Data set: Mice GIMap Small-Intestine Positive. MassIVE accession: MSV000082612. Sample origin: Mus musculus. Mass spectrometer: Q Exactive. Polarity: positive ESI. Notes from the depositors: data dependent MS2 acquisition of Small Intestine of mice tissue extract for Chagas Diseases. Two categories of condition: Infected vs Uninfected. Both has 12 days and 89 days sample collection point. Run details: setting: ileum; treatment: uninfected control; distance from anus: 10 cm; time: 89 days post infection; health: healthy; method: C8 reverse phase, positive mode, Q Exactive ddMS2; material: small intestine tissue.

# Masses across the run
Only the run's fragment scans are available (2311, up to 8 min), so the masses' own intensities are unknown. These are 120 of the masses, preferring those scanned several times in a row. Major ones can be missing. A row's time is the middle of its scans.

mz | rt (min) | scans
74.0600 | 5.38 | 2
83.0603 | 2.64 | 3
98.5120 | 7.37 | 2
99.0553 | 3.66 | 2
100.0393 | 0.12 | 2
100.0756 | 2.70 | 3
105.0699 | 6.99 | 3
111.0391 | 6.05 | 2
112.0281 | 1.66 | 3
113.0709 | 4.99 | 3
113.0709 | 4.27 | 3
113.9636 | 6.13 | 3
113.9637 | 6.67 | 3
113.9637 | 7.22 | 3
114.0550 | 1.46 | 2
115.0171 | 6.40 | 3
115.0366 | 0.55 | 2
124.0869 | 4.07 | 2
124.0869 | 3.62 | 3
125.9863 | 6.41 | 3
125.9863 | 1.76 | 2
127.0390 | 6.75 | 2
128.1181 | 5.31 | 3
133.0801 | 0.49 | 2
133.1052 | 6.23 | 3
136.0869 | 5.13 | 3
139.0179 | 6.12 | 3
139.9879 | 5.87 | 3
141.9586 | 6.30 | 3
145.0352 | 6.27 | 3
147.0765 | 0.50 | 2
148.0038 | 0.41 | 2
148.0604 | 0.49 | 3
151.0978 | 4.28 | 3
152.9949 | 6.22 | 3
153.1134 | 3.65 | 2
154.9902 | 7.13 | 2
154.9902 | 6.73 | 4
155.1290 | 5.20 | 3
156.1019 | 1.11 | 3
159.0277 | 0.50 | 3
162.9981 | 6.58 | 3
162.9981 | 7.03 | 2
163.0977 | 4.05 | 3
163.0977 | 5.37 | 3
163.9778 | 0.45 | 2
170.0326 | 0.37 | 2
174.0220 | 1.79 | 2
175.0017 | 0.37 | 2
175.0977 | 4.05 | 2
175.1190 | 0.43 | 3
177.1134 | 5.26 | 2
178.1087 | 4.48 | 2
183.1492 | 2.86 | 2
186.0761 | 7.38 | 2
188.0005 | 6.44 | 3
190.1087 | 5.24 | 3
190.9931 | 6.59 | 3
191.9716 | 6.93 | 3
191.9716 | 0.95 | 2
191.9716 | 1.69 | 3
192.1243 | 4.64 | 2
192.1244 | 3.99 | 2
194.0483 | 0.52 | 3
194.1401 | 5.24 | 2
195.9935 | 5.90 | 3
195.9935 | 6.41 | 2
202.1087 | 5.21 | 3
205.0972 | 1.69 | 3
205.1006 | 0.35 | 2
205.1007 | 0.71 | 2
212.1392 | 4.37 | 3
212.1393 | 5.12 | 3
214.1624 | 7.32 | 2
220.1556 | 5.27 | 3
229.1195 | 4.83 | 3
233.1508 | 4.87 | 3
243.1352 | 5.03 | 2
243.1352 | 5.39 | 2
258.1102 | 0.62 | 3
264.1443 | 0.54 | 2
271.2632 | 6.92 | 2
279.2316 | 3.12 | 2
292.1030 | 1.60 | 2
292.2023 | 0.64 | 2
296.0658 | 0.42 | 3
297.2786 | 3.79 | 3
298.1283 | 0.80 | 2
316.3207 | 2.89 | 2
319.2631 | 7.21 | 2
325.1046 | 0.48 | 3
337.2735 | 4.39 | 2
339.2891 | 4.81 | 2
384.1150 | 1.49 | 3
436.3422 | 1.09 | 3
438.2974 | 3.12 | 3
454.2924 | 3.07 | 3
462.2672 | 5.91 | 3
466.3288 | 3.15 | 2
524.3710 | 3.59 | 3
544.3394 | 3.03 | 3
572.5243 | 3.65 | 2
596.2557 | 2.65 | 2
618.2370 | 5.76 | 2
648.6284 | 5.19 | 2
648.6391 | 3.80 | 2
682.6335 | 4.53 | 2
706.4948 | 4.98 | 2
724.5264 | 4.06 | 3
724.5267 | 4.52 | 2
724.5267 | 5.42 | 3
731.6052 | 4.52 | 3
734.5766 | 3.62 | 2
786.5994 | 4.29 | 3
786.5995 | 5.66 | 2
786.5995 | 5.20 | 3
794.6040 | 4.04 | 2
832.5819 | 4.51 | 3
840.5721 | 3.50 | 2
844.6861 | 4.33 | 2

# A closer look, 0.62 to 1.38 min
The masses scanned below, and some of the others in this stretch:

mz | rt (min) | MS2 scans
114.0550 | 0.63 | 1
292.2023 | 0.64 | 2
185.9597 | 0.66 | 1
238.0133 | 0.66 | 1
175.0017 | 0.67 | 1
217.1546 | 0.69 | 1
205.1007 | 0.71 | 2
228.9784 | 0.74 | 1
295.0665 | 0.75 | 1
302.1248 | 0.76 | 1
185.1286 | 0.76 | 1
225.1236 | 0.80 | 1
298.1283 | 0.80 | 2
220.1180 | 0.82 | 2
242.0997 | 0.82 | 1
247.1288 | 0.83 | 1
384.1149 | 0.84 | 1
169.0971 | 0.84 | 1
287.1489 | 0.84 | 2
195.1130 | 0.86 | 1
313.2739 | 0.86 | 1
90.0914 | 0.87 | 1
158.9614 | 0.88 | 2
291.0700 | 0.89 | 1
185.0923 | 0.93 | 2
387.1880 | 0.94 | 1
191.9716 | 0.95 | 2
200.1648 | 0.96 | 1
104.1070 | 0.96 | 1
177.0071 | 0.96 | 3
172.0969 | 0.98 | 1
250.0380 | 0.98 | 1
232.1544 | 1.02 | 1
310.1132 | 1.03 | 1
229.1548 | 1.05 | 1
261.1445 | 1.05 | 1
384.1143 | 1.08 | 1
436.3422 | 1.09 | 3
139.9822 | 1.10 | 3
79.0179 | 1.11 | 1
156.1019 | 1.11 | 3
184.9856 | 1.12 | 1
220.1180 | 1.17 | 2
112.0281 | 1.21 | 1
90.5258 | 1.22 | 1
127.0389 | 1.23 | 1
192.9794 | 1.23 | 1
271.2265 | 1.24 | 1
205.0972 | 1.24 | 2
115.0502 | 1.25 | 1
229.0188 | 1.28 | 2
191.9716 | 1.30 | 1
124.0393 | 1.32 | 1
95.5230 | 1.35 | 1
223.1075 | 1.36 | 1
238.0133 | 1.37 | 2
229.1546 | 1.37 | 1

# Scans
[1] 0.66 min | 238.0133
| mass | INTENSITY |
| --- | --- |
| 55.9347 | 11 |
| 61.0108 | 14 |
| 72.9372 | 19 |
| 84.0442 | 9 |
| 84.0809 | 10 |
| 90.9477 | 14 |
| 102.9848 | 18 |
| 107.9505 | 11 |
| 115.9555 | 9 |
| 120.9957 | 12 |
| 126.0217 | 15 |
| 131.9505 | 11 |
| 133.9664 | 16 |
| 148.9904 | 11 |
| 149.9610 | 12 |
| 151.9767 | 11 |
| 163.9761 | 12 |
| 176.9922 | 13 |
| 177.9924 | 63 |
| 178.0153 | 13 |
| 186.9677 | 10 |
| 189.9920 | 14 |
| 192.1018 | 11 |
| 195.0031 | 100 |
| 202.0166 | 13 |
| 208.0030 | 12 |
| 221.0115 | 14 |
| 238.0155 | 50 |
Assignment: Precursor loses CH2O to 208.0030, C2H4O2 to 177.9924. By mass alone: 84.0442 C4H6NO+.

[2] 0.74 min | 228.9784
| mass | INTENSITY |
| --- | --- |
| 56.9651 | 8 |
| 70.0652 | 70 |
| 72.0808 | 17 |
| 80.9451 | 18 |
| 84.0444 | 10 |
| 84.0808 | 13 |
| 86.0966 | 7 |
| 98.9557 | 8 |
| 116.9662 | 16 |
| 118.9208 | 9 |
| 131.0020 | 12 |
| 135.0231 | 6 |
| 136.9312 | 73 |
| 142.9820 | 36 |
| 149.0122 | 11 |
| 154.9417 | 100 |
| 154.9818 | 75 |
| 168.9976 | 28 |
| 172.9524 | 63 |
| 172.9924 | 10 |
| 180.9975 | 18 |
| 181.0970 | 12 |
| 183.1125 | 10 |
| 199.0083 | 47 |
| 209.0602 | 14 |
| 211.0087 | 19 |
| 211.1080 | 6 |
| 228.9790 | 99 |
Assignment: Precursor loses HPO3 to 149.0122, H3PO4 to 131.0020.

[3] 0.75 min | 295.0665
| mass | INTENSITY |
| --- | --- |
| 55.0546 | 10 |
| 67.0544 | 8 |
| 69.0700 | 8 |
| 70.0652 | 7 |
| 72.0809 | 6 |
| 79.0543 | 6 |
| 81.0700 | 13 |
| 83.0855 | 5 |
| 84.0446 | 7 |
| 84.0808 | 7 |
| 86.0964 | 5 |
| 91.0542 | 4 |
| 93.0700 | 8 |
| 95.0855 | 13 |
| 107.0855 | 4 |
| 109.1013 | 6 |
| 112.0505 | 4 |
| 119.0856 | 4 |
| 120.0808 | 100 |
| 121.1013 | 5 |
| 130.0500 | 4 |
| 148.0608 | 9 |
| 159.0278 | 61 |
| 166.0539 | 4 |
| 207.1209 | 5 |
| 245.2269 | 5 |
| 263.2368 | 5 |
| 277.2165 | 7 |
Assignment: By mass alone: 148.0608 C5H10NO4+, 93.0700 C7H9+, 84.0808 C5H10N+, 84.0446 C4H6NO+, 83.0855 C6H11+, 81.0700 C6H9+, 79.0543 C6H7+, 72.0809 C4H10N+, 70.0652 C4H8N+, 69.0700 C5H9+, 67.0544 C5H7+, 55.0546 C4H7+.

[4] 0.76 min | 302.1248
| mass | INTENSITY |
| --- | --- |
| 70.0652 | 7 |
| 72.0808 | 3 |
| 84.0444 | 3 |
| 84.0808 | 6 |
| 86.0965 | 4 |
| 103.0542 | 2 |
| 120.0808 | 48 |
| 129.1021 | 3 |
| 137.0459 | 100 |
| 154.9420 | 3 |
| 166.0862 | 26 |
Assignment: Formula candidates: C14H16N5O3+ 0.87. If right, neutral C14H15N5O3, [M+H]+. If C14H16N5O3+: peaks explained: 166.0862 C9H12NO2+, 137.0459 C5H5N4O+, 120.0808 C8H10N+, 84.0808 C5H10N+, 70.0652 C4H8N+.

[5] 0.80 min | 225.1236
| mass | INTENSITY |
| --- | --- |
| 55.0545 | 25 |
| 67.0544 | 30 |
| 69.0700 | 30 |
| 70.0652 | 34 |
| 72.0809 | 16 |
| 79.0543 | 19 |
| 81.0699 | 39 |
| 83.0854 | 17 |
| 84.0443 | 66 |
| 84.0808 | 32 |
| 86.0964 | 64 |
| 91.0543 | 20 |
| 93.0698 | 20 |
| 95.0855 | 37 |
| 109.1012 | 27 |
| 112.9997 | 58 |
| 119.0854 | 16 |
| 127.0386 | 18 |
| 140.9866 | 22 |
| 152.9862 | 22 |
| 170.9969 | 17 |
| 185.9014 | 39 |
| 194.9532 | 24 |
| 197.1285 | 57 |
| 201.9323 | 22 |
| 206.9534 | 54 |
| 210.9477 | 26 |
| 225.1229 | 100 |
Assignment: Tentative composition C11H17N2O3+.
Annotated peaks:
  225.1229: C11H17N2O3+ precursor
  197.1285: C10H17N2O2+ (loss of CO)
  127.0386: C6H7O3+ (loss of C5H10N2)
  119.0854: C9H11+
  109.1012: C8H13+
  95.0855: C7H11+
  93.0698: C7H9+
  91.0543: C7H7+
  86.0964: C5H12N+
  84.0808: C5H10N+
  84.0443: C4H6NO+
  83.0854: C6H11+
  81.0699: C6H9+
  79.0543: C6H7+
  72.0809: C4H10N+
  70.0652: C4H8N+
  69.0700: C5H9+
  67.0544: C5H7+
  55.0545: C4H7+
Ranked candidates for C11H16N2O3 [M+H]+:
  0.22 Vinbarbital, CCC=C(C)C1(CC)C(=O)NC(=O)NC1=O
  0.05 Vinylbital, C=CC1(C(C)CCC)C(=O)NC(=O)NC1=O
  0.03 4-ethyl-1-methyl-7,9-diazaspiro[4.5]decane-6,8,10-trione, CCC1CCC(C)C12C(=O)NC(=O)NC2=O
  0.70 not listed

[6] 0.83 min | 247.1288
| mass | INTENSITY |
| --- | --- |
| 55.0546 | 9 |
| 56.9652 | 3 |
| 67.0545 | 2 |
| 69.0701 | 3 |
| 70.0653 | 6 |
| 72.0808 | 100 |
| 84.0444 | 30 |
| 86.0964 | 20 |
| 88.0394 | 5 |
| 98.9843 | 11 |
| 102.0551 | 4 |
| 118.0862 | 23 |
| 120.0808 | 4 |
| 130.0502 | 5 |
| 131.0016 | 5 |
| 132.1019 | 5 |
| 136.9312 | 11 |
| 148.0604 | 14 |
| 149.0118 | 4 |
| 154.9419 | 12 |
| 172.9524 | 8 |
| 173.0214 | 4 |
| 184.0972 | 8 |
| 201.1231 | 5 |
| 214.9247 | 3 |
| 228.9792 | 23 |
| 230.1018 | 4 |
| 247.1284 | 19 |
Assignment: [M+H]+ of C10H18N2O5; best candidate, uncertain: gamma-glutamylvaline, CC(C)C(NC(=O)CCC(N)C(=O)O)C(=O)O. Likely class: Carboxylic acids and derivatives.
Annotated peaks:
  247.1284: C10H19N2O5+ precursor
  230.1018: C10H16NO5+ (loss of NH3)
  201.1231: C9H17N2O3+ (loss of CH2O2)
  184.0972: C9H14NO3+ (loss of CH5NO2)
  148.0604: C5H10NO4+ (loss of C5H9NO)
  132.1019: C6H14NO2+
  130.0502: C5H8NO3+
  120.0808: C8H10N+
  118.0862: C5H12NO2+
  88.0394: C3H6NO2+
  86.0964: C5H12N+
  84.0444: C4H6NO+
  72.0808: C4H10N+
  70.0653: C4H8N+
  55.0546: C4H7+
Ranked candidates for C10H18N2O5 [M+H]+:
  0.63 gamma-glutamylvaline, CC(C)C(NC(=O)CCC(N)C(=O)O)C(=O)O
  0.04 2-amino-5-[[(1S)-1-carboxybutyl]amino]-5-oxopentanoic acid, CCCC(NC(=O)CCC(N)C(=O)O)C(=O)O
  0.33 not listed

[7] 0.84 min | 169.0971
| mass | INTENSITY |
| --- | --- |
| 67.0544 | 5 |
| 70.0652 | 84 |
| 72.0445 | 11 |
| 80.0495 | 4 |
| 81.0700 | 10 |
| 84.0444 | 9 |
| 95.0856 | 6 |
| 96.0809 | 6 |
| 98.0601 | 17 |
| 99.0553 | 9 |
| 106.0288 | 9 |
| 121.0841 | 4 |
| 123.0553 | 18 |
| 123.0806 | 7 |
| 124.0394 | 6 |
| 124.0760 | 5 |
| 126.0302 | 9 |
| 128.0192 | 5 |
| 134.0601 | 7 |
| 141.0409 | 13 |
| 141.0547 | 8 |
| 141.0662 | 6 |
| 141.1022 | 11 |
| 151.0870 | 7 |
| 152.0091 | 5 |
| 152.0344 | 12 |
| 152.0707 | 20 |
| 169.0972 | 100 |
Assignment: [M+H]+ of C8H12N2O2; best candidate, uncertain: Cyclo(-Ala-Pro), CC1N=C(O)C2CCCN2C1=O.
Annotated peaks:
  169.0972: C8H13N2O2+ precursor
  152.0707: C8H10NO2+ (loss of NH3)
  151.0870: C8H11N2O+ (loss of H2O)
  141.1022: C7H13N2O+ (loss of CO)
  141.0662: C6H9N2O2+ (loss of C2H4)
  134.0601: C8H8NO+ (loss of H2O + NH3)
  124.0760: C7H10NO+ (loss of CH3NO)
  124.0394: C6H6NO2+ (loss of C2H7N)
  123.0553: C6H7N2O+ (loss of C2H6O)
  106.0288: C6H4NO+
  99.0553: C4H7N2O+ (loss of C4H6O)
  98.0601: C5H8NO+ (loss of C3H5NO)
  96.0809: C6H10N+ (loss of C2H3NO2)
  95.0856: C7H11+ (loss of CH2N2O2)
  84.0444: C4H6NO+ (loss of C4H7NO)
  81.0700: C6H9+ (loss of C2H4N2O2)
  80.0495: C5H6N+ (loss of C3H7NO2)
  72.0445: C3H6NO+ (loss of C5H7NO)
  70.0652: C4H8N+ (loss of C4H5NO2)
  67.0544: C5H7+
Ranked candidates for C8H12N2O2 [M+H]+:
  0.67 Cyclo(-Ala-Pro), CC1N=C(O)C2CCCN2C1=O
  0.05 N-prop-2-enoylpyrrolidine-2-carboxamide, C=CC(=O)NC(=O)C1CCCN1
  0.28 not listed

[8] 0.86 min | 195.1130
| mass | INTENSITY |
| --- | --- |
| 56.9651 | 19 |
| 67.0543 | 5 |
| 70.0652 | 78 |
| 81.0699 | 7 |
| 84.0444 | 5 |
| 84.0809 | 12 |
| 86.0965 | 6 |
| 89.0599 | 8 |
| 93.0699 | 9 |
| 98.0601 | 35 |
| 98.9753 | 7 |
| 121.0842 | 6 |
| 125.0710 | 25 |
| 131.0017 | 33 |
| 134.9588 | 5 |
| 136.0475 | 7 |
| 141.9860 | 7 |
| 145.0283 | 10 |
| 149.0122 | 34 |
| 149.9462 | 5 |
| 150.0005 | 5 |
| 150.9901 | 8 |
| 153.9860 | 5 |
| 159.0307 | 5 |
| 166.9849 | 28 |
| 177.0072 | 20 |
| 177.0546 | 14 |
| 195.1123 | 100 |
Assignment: Tentative composition C10H15N2O2+.

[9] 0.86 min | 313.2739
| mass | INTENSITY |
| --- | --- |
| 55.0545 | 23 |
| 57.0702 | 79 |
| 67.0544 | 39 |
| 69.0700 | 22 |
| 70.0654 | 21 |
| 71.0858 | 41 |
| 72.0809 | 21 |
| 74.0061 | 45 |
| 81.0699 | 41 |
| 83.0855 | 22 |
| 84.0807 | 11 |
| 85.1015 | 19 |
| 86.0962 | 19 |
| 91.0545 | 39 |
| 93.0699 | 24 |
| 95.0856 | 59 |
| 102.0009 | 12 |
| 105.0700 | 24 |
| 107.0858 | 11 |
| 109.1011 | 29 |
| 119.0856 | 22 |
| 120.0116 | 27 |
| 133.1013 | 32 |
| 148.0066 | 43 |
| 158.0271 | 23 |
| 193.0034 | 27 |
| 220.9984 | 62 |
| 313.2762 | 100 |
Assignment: By mass alone: 109.1011 C8H13+, 107.0858 C8H11+, 105.0700 C8H9+, 95.0856 C7H11+, 93.0699 C7H9+, 91.0545 C7H7+, 86.0962 C5H12N+, 85.1015 C6H13+, 84.0807 C5H10N+, 83.0855 C6H11+, 81.0699 C6H9+, 72.0809 C4H10N+, 71.0858 C5H11+, 70.0654 C4H8N+, 69.0700 C5H9+, 67.0544 C5H7+, 57.0702 C4H9+, 55.0545 C4H7+.

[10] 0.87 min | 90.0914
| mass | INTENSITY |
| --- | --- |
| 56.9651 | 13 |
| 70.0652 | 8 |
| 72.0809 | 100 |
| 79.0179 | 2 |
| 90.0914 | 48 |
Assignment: Tentatively Dimethylethanolamine, CN(C)CCO or a related isomer (C4H11NO, [M+H]+).
Annotated peaks:
  90.0914: C4H12NO+ precursor
  72.0809: C4H10N+ (loss of H2O)
Ranked candidates for C4H11NO [M+H]+:
  0.49 Dimethylethanolamine, CN(C)CCO
  0.51 not listed

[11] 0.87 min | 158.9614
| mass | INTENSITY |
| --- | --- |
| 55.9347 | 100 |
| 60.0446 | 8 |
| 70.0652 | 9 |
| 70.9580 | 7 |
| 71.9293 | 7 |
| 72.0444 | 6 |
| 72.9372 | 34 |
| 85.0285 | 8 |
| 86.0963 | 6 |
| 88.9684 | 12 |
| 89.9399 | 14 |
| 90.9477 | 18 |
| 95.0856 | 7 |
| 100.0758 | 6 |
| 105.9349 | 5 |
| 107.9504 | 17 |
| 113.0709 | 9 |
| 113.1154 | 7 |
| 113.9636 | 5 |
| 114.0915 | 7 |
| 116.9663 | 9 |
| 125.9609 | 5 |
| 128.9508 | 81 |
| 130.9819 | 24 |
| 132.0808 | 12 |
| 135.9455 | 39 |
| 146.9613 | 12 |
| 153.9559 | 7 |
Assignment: Reads as salt cluster ion.

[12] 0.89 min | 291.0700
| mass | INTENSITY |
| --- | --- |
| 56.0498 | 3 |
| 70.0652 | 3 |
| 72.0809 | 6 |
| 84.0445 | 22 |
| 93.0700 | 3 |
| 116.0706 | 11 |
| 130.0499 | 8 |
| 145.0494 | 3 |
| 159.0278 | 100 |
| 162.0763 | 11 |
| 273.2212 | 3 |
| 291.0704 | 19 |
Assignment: [M+Na]+ of C10H12N4O5, probably Inosine, O=c1nc[nH]c2c1ncn2C1OC(CO)C(O)C1O. Likely class: Purine nucleosides.
Annotated peaks:
  291.0704: C10H12N4NaO5+ precursor
  159.0278: C5H4N4NaO+
  130.0499: C5H8NO3+
  116.0706: C5H10NO2+
  84.0445: C4H6NO+
  72.0809: C4H10N+
Ranked candidates for C10H12N4O5 [M+Na]+:
  0.78 Inosine, O=c1nc[nH]c2c1ncn2C1OC(CO)C(O)C1O
  0.22 not listed

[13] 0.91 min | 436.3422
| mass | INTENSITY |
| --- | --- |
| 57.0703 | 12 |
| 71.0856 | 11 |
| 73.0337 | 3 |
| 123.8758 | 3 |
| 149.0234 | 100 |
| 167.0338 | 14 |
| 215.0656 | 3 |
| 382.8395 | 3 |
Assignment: C26H46NO4+; most likely C26H42O4 as [M+NH4]+. No structure assigned. Likely class: Benzene and substituted derivatives.
Annotated peaks:
  167.0338: C8H7O4+
  149.0234: C8H5O3+
  71.0856: C5H11+
  57.0703: C4H9+
Ranked candidates for C26H42O4 [M+NH4]+:
  0.11 Dinonyl phthalate, CCCCCCCCCOC(=O)c1ccccc1C(=O)OCCCCCCCCC
  0.05 Octyl decyl phthalate, CCCCCCCCCCOC(=O)c1ccccc1C(=O)OCCCCCCCC
  0.04 1-O-heptyl 2-O-undecyl benzene-1,2-dicarboxylate, CCCCCCCCCCCOC(=O)c1ccccc1C(=O)OCCCCCCC
  0.03 bis(2-ethylheptyl) benzene-1,2-dicarboxylate, CCCCCC(CC)COC(=O)c1ccccc1C(=O)OCC(CC)CCCCC
  0.77 not listed

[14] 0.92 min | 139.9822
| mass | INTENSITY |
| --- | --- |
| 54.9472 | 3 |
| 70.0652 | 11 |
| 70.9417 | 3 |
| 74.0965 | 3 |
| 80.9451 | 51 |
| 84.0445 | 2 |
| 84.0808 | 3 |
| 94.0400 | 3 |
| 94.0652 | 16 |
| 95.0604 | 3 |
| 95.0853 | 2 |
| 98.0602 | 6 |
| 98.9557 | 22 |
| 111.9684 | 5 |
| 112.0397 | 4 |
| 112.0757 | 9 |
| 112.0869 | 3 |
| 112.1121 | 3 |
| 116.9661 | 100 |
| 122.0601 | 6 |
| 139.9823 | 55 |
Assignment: Reads as inorganic or metal-containing ion.

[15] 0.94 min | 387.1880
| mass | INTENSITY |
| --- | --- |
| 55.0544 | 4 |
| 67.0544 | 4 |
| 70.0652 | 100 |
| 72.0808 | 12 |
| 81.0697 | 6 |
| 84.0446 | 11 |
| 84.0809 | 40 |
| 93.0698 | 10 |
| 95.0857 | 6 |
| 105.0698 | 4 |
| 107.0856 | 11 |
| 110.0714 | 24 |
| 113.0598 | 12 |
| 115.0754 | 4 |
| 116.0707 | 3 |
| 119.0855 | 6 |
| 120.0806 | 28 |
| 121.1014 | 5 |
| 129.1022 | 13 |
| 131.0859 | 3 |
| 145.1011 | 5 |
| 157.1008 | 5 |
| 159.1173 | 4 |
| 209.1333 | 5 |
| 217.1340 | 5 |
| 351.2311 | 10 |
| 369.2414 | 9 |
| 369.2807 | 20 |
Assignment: Tentative composition C16H27N4O7+. This ion alone may not settle the call.
Annotated peaks:
  217.1340: C13H17N2O+
  159.1173: C12H15+
  157.1008: C12H13+
  145.1011: C11H13+
  129.1022: C6H13N2O+
  121.1014: C9H13+
  120.0806: C8H10N+
  119.0855: C9H11+
  113.0598: C6H9O2+
  110.0714: C5H8N3+
  107.0856: C8H11+
  95.0857: C7H11+
  93.0698: C7H9+
  84.0809: C5H10N+
  84.0446: C4H6NO+
  81.0697: C6H9+
  72.0808: C4H10N+
  70.0652: C4H8N+
  55.0544: C4H7+

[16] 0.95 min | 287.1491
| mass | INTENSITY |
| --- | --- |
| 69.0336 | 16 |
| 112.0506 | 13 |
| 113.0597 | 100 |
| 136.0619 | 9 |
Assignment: [M+H]+ of C14H22O6; best candidate, uncertain: C=C(C)C(=O)OCCOCCOCCOC(=O)C(=C)C.
Annotated peaks:
  113.0597: C6H9O2+
  69.0336: C4H5O+
Ranked candidates for C14H22O6 [M+H]+:
  0.68 C=C(C)C(=O)OCCOCCOCCOC(=O)C(=C)C
  0.32 not listed

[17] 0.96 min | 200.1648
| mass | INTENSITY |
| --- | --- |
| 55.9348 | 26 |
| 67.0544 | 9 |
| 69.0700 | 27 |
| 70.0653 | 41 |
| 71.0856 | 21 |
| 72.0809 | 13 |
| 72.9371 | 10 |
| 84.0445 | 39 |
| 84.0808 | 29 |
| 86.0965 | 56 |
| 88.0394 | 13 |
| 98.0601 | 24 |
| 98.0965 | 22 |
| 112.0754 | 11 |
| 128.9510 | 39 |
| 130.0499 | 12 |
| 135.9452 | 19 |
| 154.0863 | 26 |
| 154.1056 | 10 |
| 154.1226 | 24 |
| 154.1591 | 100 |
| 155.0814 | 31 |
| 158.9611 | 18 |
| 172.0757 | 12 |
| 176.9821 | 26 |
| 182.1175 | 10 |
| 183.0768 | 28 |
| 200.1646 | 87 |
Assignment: Tentative composition C11H22NO2+.
Annotated peaks:
  200.1646: C11H22NO2+ precursor
  154.1591: C10H20N+ (loss of CH2O2)
  154.1226: C9H16NO+ (loss of C2H6O)
  112.0754: C6H10NO+ (loss of C5H12O)
  98.0965: C6H12N+
  98.0601: C5H8NO+
  88.0394: C3H6NO2+
  86.0965: C5H12N+
  84.0808: C5H10N+
  84.0445: C4H6NO+
  72.0809: C4H10N+
  71.0856: C5H11+
  70.0653: C4H8N+
  69.0700: C5H9+
  67.0544: C5H7+

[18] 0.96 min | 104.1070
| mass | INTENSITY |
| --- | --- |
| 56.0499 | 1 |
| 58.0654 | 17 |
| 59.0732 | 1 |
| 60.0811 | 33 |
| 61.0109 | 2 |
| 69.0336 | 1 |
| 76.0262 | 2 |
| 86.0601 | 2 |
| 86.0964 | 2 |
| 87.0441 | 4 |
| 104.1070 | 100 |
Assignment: Tentatively Choline, C[N+](C)(C)CCO or a related isomer (C5H14NO, [M]+). Likely class: Organonitrogen compounds.
Annotated peaks:
  104.1070: C5H14NO+ precursor
  86.0964: C5H12N+ (loss of H2O)
  60.0811: C3H10N+ (loss of C2H4O)
  58.0654: C3H8N+ (loss of C2H6O)
Ranked candidates for C5H14NO [M]+:
  0.47 Choline, C[N+](C)(C)CCO
  0.53 not listed

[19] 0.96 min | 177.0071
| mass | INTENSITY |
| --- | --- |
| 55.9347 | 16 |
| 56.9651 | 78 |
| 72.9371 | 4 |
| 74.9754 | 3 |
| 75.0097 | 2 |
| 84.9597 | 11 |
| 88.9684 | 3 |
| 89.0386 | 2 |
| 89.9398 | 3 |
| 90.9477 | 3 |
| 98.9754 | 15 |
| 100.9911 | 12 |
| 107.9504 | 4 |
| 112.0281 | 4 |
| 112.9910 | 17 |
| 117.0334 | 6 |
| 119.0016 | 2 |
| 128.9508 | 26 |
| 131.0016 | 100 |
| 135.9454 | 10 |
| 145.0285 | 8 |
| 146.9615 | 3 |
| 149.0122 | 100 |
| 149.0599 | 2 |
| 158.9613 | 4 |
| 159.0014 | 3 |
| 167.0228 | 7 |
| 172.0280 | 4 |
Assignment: Reads as inorganic or metal-containing ion.

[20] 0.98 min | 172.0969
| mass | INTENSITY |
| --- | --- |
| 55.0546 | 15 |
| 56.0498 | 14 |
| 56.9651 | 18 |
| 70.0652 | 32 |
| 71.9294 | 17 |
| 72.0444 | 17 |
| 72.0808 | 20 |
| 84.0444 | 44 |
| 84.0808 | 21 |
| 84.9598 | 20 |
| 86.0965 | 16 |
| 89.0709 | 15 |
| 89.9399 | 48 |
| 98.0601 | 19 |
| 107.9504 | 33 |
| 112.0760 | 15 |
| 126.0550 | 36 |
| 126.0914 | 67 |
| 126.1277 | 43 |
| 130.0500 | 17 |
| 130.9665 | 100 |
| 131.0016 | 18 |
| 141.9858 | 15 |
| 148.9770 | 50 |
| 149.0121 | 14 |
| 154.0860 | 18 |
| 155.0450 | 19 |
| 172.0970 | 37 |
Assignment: C8H14NO3+; most likely C8H13NO3 as [M+H]+. No structure assigned.

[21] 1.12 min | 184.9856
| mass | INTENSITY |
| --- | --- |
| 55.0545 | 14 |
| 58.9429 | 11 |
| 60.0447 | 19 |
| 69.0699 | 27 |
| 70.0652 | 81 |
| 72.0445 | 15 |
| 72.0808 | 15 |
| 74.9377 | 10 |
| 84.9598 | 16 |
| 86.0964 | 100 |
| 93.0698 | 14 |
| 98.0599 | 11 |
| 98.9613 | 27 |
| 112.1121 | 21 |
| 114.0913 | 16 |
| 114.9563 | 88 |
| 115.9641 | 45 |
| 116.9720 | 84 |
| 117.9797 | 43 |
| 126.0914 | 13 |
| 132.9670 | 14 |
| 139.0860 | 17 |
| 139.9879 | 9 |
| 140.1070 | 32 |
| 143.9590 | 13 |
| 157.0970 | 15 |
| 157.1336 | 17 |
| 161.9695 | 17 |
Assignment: Unassigned.

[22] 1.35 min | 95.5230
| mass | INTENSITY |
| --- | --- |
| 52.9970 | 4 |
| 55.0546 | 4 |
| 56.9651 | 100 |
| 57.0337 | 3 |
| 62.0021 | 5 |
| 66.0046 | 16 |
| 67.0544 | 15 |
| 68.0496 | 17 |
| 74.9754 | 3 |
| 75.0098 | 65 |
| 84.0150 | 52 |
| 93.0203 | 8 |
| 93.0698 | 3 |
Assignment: Not annotated.

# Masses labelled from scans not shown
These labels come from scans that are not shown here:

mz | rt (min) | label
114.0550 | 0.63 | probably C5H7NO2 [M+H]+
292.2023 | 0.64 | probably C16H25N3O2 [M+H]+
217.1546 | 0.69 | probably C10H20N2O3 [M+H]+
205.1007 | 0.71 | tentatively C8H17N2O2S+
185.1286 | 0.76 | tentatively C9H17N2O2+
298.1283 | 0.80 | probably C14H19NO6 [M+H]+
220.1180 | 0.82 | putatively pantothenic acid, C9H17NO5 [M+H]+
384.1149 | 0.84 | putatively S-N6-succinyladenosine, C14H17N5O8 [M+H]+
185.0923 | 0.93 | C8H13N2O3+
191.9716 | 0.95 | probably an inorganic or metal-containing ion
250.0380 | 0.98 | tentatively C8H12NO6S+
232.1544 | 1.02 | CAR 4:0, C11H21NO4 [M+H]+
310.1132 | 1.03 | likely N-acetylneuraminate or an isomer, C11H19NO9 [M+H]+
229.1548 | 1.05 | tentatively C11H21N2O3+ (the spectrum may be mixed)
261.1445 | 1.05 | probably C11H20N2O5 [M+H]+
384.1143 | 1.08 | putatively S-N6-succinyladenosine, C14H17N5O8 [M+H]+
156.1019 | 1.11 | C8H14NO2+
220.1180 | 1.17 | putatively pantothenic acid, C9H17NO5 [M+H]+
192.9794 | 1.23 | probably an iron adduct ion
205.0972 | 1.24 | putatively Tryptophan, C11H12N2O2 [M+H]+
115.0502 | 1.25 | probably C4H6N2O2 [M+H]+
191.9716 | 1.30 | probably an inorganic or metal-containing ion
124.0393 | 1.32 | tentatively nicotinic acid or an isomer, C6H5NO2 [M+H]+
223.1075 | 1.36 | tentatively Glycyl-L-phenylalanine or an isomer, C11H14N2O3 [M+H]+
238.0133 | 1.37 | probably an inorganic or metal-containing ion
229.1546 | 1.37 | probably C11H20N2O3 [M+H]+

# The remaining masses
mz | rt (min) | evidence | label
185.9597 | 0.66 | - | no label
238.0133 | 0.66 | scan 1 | no label
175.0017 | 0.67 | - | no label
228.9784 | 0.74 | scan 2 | no label
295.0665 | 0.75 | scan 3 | no label
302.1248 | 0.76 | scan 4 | no label
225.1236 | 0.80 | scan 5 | tentatively C11H17N2O3+
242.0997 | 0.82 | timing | probably [M+Na]+ of the molecule that gives 220.1180 (putatively pantothenic acid)
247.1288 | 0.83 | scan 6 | tentatively gamma-glutamylvaline, C10H18N2O5 [M+H]+
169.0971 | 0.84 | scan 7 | tentatively Cyclo(-Ala-Pro), C8H12N2O2 [M+H]+
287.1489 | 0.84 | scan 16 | tentatively C=C(C)C(=O)OCCOCCOCCOC(=O)C(=C)C, C14H22O6 [M+H]+, usually a lab contaminant
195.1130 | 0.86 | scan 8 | tentatively C10H15N2O2+
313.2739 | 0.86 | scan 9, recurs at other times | no label (perhaps background, or a peak's tail)
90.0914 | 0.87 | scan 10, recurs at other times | tentatively Dimethylethanolamine or an isomer, C4H11NO [M+H]+ (perhaps background, or a peak's tail)
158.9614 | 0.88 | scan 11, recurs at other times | probably a salt cluster ion (perhaps background, or a peak's tail)
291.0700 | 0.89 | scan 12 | likely Inosine, C10H12N4O5 [M+Na]+
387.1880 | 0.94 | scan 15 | tentatively C16H27N4O7+
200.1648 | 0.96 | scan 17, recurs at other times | tentatively C11H22NO2+ (perhaps background, or a peak's tail)
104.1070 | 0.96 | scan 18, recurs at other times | tentatively Choline or an isomer, C5H14NO [M]+ (perhaps background, or a peak's tail)
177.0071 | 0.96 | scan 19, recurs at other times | probably an inorganic or metal-containing ion (perhaps background, or a peak's tail)
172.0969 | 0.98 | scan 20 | probably C8H13NO3 [M+H]+
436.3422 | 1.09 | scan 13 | probably C26H42O4 [M+NH4]+
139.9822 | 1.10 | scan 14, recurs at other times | probably an inorganic or metal-containing ion (perhaps background, or a peak's tail)
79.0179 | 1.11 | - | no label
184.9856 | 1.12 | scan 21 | no label
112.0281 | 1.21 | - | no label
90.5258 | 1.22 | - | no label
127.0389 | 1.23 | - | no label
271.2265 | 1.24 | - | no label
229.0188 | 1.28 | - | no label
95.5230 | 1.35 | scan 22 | no label

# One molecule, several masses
- At 0.82 min, 2 masses probably come from one molecule, putatively pantothenic acid (C9H17NO5): 220.1180 [M+H]+ and 242.0997 [M+Na]+.